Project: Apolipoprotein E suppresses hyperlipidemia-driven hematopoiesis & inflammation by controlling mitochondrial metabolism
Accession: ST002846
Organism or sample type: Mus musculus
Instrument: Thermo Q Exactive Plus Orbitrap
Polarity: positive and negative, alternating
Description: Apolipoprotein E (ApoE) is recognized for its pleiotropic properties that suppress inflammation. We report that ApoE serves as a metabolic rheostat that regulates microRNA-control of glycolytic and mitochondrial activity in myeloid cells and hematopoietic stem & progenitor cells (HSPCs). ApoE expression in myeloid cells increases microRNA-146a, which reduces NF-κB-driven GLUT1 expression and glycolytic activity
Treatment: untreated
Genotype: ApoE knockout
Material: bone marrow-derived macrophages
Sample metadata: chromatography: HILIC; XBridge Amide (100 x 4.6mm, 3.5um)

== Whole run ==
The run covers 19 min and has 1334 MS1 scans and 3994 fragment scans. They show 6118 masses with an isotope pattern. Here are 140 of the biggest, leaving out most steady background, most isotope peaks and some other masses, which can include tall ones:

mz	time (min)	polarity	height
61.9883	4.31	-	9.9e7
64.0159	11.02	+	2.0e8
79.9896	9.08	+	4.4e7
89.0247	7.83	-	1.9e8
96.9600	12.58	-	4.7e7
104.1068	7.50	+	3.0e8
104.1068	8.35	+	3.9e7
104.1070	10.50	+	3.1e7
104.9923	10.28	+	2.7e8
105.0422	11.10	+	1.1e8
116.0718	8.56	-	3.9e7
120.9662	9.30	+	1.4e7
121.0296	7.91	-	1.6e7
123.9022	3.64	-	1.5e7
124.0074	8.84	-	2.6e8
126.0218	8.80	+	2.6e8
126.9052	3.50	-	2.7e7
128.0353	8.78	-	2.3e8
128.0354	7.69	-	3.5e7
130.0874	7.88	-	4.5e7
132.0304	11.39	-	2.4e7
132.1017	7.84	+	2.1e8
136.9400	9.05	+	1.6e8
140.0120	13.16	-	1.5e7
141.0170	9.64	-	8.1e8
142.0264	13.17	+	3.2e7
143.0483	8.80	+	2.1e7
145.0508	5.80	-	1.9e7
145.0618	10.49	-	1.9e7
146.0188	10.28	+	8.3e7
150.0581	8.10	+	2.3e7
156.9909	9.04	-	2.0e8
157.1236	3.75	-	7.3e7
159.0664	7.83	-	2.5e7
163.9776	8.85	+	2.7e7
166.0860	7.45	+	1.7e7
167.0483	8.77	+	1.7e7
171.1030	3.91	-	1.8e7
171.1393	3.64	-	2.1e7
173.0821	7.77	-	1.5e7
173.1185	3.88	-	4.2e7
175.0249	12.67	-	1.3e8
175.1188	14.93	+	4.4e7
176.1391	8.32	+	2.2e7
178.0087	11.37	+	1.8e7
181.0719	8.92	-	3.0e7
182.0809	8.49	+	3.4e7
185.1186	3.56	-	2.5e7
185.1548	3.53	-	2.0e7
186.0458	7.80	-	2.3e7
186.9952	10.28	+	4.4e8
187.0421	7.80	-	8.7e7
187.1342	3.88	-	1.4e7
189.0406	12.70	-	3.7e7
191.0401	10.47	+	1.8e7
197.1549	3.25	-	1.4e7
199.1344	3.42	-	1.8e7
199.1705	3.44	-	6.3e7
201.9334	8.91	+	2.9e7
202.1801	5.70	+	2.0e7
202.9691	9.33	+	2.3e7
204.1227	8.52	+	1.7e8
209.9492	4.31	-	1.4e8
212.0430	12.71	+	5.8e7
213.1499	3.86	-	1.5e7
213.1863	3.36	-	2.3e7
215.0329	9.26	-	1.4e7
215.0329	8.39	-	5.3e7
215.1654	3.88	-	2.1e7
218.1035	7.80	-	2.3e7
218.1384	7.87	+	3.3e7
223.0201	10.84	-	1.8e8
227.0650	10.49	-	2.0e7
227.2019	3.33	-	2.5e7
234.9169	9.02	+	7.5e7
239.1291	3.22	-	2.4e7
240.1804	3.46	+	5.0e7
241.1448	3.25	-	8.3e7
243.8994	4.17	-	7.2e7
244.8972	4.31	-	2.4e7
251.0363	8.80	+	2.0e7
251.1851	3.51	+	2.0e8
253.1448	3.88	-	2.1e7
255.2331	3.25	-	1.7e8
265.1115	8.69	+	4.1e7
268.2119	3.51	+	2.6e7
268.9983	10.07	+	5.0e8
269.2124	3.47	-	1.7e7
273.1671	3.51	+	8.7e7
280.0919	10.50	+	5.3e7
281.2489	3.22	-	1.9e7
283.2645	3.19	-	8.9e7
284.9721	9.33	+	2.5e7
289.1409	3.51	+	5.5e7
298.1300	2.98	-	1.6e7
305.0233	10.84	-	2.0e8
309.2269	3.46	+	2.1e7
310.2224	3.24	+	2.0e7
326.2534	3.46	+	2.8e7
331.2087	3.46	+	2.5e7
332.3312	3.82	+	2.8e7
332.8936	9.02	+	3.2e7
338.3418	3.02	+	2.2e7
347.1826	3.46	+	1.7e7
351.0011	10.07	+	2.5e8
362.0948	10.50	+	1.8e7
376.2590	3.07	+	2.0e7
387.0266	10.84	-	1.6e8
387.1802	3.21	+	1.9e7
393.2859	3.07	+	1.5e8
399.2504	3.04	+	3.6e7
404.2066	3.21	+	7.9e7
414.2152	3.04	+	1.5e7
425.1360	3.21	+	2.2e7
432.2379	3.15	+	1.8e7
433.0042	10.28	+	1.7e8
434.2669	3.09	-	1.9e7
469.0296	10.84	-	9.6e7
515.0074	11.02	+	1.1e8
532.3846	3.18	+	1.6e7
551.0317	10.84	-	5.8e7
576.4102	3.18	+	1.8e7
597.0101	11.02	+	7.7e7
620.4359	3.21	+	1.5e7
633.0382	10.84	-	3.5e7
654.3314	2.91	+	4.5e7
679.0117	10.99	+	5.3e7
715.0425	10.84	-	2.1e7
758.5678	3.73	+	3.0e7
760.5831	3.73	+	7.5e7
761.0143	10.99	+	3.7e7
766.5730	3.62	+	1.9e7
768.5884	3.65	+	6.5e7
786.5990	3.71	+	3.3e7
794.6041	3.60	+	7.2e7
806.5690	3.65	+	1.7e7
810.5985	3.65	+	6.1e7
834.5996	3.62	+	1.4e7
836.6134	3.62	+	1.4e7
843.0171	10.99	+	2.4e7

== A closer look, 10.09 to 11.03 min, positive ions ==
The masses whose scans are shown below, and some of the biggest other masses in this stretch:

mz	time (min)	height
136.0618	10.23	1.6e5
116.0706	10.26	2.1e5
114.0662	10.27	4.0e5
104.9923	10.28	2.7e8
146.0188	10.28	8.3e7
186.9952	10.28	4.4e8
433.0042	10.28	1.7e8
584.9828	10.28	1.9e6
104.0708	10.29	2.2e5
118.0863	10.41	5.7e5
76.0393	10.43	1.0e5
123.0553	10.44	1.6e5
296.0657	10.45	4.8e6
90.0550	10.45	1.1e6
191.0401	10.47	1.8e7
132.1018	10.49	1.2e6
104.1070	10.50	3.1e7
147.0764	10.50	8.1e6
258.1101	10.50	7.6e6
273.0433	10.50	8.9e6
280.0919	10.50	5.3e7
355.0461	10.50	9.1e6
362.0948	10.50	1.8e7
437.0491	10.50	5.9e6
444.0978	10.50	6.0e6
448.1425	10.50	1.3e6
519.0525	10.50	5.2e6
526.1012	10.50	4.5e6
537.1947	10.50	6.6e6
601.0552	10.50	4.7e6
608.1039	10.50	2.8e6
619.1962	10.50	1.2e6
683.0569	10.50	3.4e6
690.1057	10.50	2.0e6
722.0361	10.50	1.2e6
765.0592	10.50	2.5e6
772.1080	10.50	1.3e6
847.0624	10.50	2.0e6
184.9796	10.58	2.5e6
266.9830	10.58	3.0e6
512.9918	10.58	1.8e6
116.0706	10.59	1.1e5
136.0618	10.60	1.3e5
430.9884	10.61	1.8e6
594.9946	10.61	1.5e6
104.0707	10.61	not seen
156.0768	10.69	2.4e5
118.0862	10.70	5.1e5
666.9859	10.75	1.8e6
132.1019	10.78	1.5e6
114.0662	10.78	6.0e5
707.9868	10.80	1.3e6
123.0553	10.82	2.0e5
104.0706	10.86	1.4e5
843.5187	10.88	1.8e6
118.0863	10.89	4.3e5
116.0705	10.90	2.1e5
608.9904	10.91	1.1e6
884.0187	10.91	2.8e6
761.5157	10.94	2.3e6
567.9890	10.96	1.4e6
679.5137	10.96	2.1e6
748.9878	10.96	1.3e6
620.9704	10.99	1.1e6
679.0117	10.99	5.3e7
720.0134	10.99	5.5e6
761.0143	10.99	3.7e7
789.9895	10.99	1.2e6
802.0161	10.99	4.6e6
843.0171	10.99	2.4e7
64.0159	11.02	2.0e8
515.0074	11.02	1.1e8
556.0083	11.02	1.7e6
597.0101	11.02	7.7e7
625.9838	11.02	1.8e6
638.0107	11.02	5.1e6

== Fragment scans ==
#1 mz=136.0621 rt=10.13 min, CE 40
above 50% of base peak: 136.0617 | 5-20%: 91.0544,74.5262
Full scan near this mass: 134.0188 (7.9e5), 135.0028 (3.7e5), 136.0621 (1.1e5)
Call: Best ion formula, uncertain: C5H6N5+. Possibly formed in the source.

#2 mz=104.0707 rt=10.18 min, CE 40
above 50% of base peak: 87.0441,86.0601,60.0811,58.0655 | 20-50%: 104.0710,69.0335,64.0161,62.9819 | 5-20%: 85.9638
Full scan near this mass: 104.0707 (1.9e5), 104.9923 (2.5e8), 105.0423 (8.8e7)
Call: Likely formula C4H9NO2 ([M+H]+, ion C4H10NO2+). (p = 0.85).
Assigned peaks:
58.0655 = C3H8N+ loss of CH2O2
60.0811 = C3H10N+ loss of CO2
69.0335 = C4H5O+ loss of H2O + NH3
86.0601 = C4H8NO+ loss of H2O
87.0441 = C4H7O2+ loss of NH3
104.0710 = C4H10NO2+ precursor

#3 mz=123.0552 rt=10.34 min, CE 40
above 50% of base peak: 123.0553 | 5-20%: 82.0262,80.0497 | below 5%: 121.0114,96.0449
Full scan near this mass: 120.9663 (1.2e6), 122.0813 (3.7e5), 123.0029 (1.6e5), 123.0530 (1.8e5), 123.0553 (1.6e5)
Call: Ion formula C6H7N2O+; adduct and structure open. (p = 1.00).
Assigned peaks:
80.0497 = C5H6N+ loss of HNCO
96.0449 = C5H6NO+ loss of HCN
123.0553 = C6H7N2O+ precursor

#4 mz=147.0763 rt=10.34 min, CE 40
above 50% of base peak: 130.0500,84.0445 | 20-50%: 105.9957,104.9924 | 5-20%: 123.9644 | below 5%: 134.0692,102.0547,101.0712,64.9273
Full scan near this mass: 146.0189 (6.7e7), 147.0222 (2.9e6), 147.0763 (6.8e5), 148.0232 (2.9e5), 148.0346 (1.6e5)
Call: Likely Glutamine, NC(=O)CCC(N)C(=O)O (C5H10N2O3, [M+H]+). (p = 0.88) The spectrum may be mixed.
Assigned peaks:
84.0445 = C4H6NO+ loss of CH5NO2
130.0500 = C5H8NO3+ loss of NH3
Candidates for C5H10N2O3 [M+H]+, with the chance of each:
Glutamine, NC(=O)CCC(N)C(=O)O: 0.88
something else: 0.12

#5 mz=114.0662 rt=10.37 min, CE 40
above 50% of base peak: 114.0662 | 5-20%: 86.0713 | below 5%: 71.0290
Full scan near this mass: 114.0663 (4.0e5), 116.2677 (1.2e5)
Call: Tentatively Creatinine, CN1CC(=O)NC1=N (C4H7N3O, [M+H]+). (p = 0.64).
Assigned peaks:
86.0713 = C3H8N3+ loss of CO
114.0662 = C4H8N3O+ precursor
Candidates, with the chance of each:
Creatinine, CN1CC(=O)NC1=N as [M+H]+: 0.64
Creatine, CN(CC(=O)O)C(=N)N as [M+H-H2O]+: 0.03
something else: 0.33

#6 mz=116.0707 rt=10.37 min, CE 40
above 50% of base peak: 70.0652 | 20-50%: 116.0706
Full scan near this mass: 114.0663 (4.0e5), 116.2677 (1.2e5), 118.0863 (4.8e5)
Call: Likely formula C5H9NO2 ([M+H]+, ion C5H10NO2+). (p = 0.94).
Assigned peaks:
70.0652 = C4H8N+ loss of CH2O2
116.0706 = C5H10NO2+ precursor
Candidates for C5H9NO2 [M+H]+, with the chance of each:
Proline, O=C(O)C1CCCN1: 0.36
Allylglycine, C=CCC(N)C(=O)O: 0.03
something else: 0.61

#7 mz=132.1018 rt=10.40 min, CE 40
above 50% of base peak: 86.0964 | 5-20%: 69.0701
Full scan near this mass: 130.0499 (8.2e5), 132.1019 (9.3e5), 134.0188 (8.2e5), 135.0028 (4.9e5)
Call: [M+H]+ of C6H13NO2; a weak lead is Isoleucine, CCC(C)C(N)C(=O)O or something close to it. (p = 0.53). Class: Carboxylic acids and derivatives.
Assigned peaks:
69.0701 = C5H9+ loss of CH5NO2
86.0964 = C5H12N+ loss of CH2O2
Candidates for C6H13NO2 [M+H]+, with the chance of each:
Isoleucine, CCC(C)C(N)C(=O)O: 0.26
Leucine, CC(C)CC(N)C(=O)O: 0.09
Norleucine, CCCCC(N)C(=O)O: 0.03
something else: 0.62

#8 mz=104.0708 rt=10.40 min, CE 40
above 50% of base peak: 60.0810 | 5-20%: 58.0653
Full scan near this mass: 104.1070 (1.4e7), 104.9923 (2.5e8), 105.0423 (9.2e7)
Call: Likely formula C4H9NO2 ([M+H]+, ion C4H10NO2+). (p = 0.74) The spectrum may be mixed.
Assigned peaks:
58.0653 = C3H8N+ loss of CH2O2
60.0810 = C3H10N+ loss of CO2

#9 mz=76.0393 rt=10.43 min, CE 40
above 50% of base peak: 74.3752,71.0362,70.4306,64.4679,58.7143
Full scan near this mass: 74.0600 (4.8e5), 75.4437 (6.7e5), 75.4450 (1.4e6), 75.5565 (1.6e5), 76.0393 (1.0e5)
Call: Ion formula C2H6NO2+; adduct and structure open. A better scan would help confirm this. Some main peaks are unassigned, so the spectrum may be mixed. The spectrum may be mixed.

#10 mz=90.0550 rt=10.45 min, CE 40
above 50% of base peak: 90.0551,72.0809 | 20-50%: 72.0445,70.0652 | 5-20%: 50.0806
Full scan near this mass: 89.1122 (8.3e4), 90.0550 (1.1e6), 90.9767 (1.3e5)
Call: Ion formula C3H8NO2+; adduct and structure open.

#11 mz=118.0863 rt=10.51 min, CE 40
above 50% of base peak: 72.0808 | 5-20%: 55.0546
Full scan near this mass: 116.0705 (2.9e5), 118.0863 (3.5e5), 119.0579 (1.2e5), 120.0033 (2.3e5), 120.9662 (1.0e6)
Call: Ion formula C5H12NO2+; adduct and structure open. (p = 1.00). Class: Carboxylic acids and derivatives.
Assigned peaks:
55.0546 = C4H7+ loss of CH5NO2
72.0808 = C4H10N+ loss of CH2O2

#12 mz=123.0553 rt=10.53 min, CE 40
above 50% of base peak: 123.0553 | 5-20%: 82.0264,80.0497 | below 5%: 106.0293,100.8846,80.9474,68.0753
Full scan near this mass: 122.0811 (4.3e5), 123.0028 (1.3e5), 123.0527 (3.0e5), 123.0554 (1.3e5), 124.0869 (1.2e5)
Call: Best ion formula, uncertain: C6H7N2O+.

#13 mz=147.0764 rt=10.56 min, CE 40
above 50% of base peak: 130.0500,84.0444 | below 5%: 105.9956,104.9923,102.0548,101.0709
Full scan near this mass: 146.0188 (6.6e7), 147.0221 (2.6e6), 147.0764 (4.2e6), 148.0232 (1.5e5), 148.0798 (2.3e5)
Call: [M+H]+ of C5H10N2O3: Glutamine, NC(=O)CCC(N)C(=O)O. (p = 0.91). Class: Carboxylic acids and derivatives.
Assigned peaks:
84.0444 = C4H6NO+ loss of CH5NO2
101.0709 = C4H9N2O+ loss of CH2O2
102.0548 = C4H8NO2+ loss of CH3NO
130.0500 = C5H8NO3+ loss of NH3
Candidates for C5H10N2O3 [M+H]+, with the chance of each:
Glutamine, NC(=O)CCC(N)C(=O)O: 0.91
something else: 0.09

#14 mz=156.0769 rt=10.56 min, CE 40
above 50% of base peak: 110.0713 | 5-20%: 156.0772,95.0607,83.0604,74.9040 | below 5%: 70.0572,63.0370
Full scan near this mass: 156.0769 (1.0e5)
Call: Likely histidine, NC(Cc1c[nH]cn1)C(=O)O (C6H9N3O2, [M+H]+). (p = 0.74). Class: Carboxylic acids and derivatives.
Assigned peaks:
83.0604 = C4H7N2+ (piece *Cc1c[nH]cn1)
95.0607 = C5H7N2+ loss of CH3NO2
110.0713 = C5H8N3+ histidine immonium
156.0772 = C6H10N3O2+ precursor
Candidates for C6H9N3O2 [M+H]+, with the chance of each:
histidine, NC(Cc1c[nH]cn1)C(=O)O: 0.74
something else: 0.26

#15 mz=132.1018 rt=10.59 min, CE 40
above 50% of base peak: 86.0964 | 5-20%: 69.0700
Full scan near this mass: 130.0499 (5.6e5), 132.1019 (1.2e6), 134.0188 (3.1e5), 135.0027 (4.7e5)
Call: [M+H]+ of C6H13NO2; a weak lead is Isoleucine, CCC(C)C(N)C(=O)O or something close to it. (p = 0.53). Class: Carboxylic acids and derivatives.
Assigned peaks:
69.0700 = C5H9+ loss of CH5NO2
86.0964 = C5H12N+ loss of CH2O2
Candidates for C6H13NO2 [M+H]+, with the chance of each:
Isoleucine, CCC(C)C(N)C(=O)O: 0.26
Leucine, CC(C)CC(N)C(=O)O: 0.09
Norleucine, CCCCC(N)C(=O)O: 0.03
something else: 0.62

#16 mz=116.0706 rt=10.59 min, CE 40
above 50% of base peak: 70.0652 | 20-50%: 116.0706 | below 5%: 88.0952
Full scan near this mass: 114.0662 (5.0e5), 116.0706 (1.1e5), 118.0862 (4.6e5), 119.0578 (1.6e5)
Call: Likely formula C5H9NO2 ([M+H]+, ion C5H10NO2+). (p = 0.78).
Assigned peaks:
70.0652 = C4H8N+ loss of CH2O2
116.0706 = C5H10NO2+ precursor
Candidates for C5H9NO2 [M+H]+, with the chance of each:
Proline, O=C(O)C1CCCN1: 0.36
Allylglycine, C=CCC(N)C(=O)O: 0.04
something else: 0.60

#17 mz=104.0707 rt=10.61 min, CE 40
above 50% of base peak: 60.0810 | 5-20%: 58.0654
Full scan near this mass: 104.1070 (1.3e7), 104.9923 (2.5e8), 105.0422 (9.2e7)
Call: Likely formula C4H9NO2 ([M+H]+, ion C4H10NO2+). (p = 0.74).
Assigned peaks:
58.0654 = C3H8N+ loss of CH2O2
60.0810 = C3H10N+ loss of CO2

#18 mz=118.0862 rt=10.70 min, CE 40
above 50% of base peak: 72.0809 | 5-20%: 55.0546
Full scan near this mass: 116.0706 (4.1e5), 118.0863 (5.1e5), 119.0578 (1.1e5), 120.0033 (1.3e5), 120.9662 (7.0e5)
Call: Ion formula C5H12NO2+; adduct and structure open. (p = 1.00). Class: Carboxylic acids and derivatives.
Assigned peaks:
55.0546 = C4H7+ loss of CH5NO2
72.0809 = C4H10N+ loss of CH2O2

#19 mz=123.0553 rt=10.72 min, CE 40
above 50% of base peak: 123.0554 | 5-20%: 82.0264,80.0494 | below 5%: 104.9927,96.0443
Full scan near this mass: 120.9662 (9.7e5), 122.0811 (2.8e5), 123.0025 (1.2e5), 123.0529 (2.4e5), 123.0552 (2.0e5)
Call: Ion formula C6H7N2O+; adduct and structure open. The spectrum may be mixed.

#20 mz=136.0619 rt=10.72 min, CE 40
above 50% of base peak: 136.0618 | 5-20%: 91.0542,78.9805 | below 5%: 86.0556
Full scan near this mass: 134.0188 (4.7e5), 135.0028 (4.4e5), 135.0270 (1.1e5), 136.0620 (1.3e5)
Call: Best ion formula, uncertain: C5H6N5+.

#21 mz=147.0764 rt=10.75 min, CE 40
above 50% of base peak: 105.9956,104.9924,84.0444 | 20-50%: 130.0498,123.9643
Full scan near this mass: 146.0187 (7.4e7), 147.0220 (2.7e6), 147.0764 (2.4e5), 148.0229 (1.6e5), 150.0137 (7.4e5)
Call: Tentatively Glutamine, NC(=O)CCC(N)C(=O)O (C5H10N2O3, [M+H]+). Some main peaks are unassigned, so the spectrum may be mixed. The spectrum may be mixed.

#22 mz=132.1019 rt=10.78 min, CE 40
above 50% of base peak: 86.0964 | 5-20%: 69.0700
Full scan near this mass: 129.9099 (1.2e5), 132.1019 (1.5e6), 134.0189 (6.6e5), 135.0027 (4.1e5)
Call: [M+H]+ of C6H13NO2; a weak lead is Isoleucine, CCC(C)C(N)C(=O)O or something close to it. (p = 0.53). Class: Carboxylic acids and derivatives.
Assigned peaks:
69.0700 = C5H9+ loss of CH5NO2
86.0964 = C5H12N+ loss of CH2O2
Candidates for C6H13NO2 [M+H]+, with the chance of each:
Isoleucine, CCC(C)C(N)C(=O)O: 0.26
Leucine, CC(C)CC(N)C(=O)O: 0.09
Norleucine, CCCCC(N)C(=O)O: 0.03
something else: 0.62

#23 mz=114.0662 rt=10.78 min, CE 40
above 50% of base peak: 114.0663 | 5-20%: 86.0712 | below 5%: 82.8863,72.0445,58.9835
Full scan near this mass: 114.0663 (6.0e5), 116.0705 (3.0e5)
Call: Likely formula C4H7N3O ([M+H]+, ion C4H8N3O+). (p = 0.86).
Assigned peaks:
72.0445 = C3H6NO+ loss of CH2N2
86.0712 = C3H8N3+ loss of CO
114.0663 = C4H8N3O+ precursor
Candidates for C4H7N3O [M+H]+, with the chance of each:
Creatinine, Cn1cc(O)nc1N: 0.32
something else: 0.68

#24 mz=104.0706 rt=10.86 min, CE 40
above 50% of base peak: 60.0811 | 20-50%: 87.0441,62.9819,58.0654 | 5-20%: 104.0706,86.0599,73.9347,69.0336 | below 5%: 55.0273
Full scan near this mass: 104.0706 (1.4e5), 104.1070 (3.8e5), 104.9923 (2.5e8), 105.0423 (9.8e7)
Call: Likely formula C4H9NO2 ([M+H]+, ion C4H10NO2+). (p = 0.99).
Assigned peaks:
58.0654 = C3H8N+ loss of CH2O2
60.0811 = C3H10N+ loss of CO2
69.0336 = C4H5O+ loss of H2O + NH3
86.0599 = C4H8NO+ loss of H2O
87.0441 = C4H7O2+ loss of NH3
104.0706 = C4H10NO2+ precursor

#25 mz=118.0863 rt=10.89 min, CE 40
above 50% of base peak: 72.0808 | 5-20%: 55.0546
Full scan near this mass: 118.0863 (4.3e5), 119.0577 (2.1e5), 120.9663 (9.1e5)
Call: Ion formula C5H12NO2+; adduct and structure open. (p = 1.00). Class: Carboxylic acids and derivatives.
Assigned peaks:
55.0546 = C4H7+ loss of CH5NO2
72.0808 = C4H10N+ loss of CH2O2

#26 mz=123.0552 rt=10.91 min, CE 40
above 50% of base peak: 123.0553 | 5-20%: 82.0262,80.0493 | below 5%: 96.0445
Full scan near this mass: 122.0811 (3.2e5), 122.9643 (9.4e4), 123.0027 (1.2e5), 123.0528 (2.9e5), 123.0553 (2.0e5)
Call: Ion formula C6H7N2O+; adduct and structure open. (p = 1.00).
Assigned peaks:
80.0493 = C5H6N+ loss of HNCO
96.0445 = C5H6NO+ loss of HCN
123.0553 = C6H7N2O+ precursor

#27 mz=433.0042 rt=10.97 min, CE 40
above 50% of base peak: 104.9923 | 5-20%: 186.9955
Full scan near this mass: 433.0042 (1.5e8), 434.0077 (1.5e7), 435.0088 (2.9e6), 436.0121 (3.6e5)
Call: Reads as salt cluster ion (C10H15O10Na6+). (p = 0.87)

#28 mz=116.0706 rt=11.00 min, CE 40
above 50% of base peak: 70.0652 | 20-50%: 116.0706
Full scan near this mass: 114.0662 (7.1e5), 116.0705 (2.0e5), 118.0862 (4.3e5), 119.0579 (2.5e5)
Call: Likely formula C5H9NO2 ([M+H]+, ion C5H10NO2+). (p = 0.78). Class: Carboxylic acids and derivatives.
Assigned peaks:
70.0652 = C4H8N+ loss of CH2O2
116.0706 = C5H10NO2+ precursor
Candidates for C5H9NO2 [M+H]+, with the chance of each:
Proline, O=C(O)C1CCCN1: 0.36
something else: 0.64

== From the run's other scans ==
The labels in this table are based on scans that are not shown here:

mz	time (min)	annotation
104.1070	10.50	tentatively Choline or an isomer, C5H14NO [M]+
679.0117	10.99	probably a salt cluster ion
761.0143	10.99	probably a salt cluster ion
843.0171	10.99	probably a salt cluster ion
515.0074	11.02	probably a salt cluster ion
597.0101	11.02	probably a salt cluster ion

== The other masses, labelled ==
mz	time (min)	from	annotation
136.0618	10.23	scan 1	tentatively C5H6N5+
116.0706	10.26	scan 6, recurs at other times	probably C5H9NO2 [M+H]+ (perhaps background, or a peak's tail)
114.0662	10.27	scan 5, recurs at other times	tentatively Creatinine, C4H7N3O [M+H]+ (perhaps background, or a peak's tail)
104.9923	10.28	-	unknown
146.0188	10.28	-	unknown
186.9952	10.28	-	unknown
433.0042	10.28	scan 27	probably a salt cluster ion
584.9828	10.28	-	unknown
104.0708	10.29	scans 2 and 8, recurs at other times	probably C4H9NO2 [M+H]+ (perhaps background, or a peak's tail)
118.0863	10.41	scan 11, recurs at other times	C5H12NO2+ (perhaps background, or a peak's tail)
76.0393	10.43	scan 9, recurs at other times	probably C2H6NO2+ (the spectrum may be mixed) (perhaps background, or a peak's tail)
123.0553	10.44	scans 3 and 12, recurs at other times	C6H7N2O+ (perhaps background, or a peak's tail)
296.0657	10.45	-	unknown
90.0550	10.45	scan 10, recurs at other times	probably C3H8NO2+ (perhaps background, or a peak's tail)
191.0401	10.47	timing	probably [M+2Na-H]+ of the molecule that gives 147.0764 (likely Glutamine)
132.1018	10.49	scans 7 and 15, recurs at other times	tentatively Isoleucine or an isomer, C6H13NO2 [M+H]+ (perhaps background, or a peak's tail)
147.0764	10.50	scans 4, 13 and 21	likely Glutamine, C5H10N2O3 [M+H]+ (the spectrum may be mixed)
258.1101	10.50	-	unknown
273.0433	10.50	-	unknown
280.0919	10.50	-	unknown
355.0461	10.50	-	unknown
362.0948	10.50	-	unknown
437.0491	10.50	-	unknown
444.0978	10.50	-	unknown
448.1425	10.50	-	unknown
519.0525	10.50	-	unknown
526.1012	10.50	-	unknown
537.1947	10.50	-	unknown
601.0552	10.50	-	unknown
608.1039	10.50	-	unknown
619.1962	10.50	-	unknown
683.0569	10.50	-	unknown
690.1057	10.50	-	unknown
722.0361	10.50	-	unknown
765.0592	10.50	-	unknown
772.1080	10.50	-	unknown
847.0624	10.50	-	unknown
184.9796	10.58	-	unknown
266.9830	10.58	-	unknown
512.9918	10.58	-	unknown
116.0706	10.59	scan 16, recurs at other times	probably C5H9NO2 [M+H]+ (perhaps background, or a peak's tail)
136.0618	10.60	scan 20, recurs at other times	tentatively C5H6N5+ (perhaps background, or a peak's tail)
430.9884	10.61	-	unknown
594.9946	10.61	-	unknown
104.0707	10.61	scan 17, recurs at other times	probably C4H9NO2 [M+H]+ (not in the survey scan, so doubtful) (perhaps background, or a peak's tail)
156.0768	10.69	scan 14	likely histidine, C6H9N3O2 [M+H]+
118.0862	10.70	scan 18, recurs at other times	C5H12NO2+ (perhaps background, or a peak's tail)
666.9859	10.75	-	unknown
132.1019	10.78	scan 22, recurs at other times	tentatively Isoleucine or an isomer, C6H13NO2 [M+H]+ (perhaps background, or a peak's tail)
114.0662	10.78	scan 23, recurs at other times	probably C4H7N3O [M+H]+ (perhaps background, or a peak's tail)
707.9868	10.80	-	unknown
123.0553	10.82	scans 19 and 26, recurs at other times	probably C6H7N2O+ (the spectrum may be mixed) (perhaps background, or a peak's tail)
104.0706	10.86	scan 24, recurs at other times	probably C4H9NO2 [M+H]+ (perhaps background, or a peak's tail)
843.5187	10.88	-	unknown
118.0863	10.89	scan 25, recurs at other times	C5H12NO2+ (perhaps background, or a peak's tail)
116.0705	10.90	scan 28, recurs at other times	probably C5H9NO2 [M+H]+ (perhaps background, or a peak's tail)
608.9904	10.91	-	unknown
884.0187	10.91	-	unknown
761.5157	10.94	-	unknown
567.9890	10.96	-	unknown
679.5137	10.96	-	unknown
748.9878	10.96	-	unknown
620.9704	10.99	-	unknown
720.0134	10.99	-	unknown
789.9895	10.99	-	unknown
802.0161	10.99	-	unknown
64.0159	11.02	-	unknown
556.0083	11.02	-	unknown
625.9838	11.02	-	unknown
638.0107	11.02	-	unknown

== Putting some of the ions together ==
- At 10.50 min, 2 masses probably come from one molecule, likely Glutamine (C5H10N2O3): 147.0764 [M+H]+ and 191.0401 [M+2Na-H]+.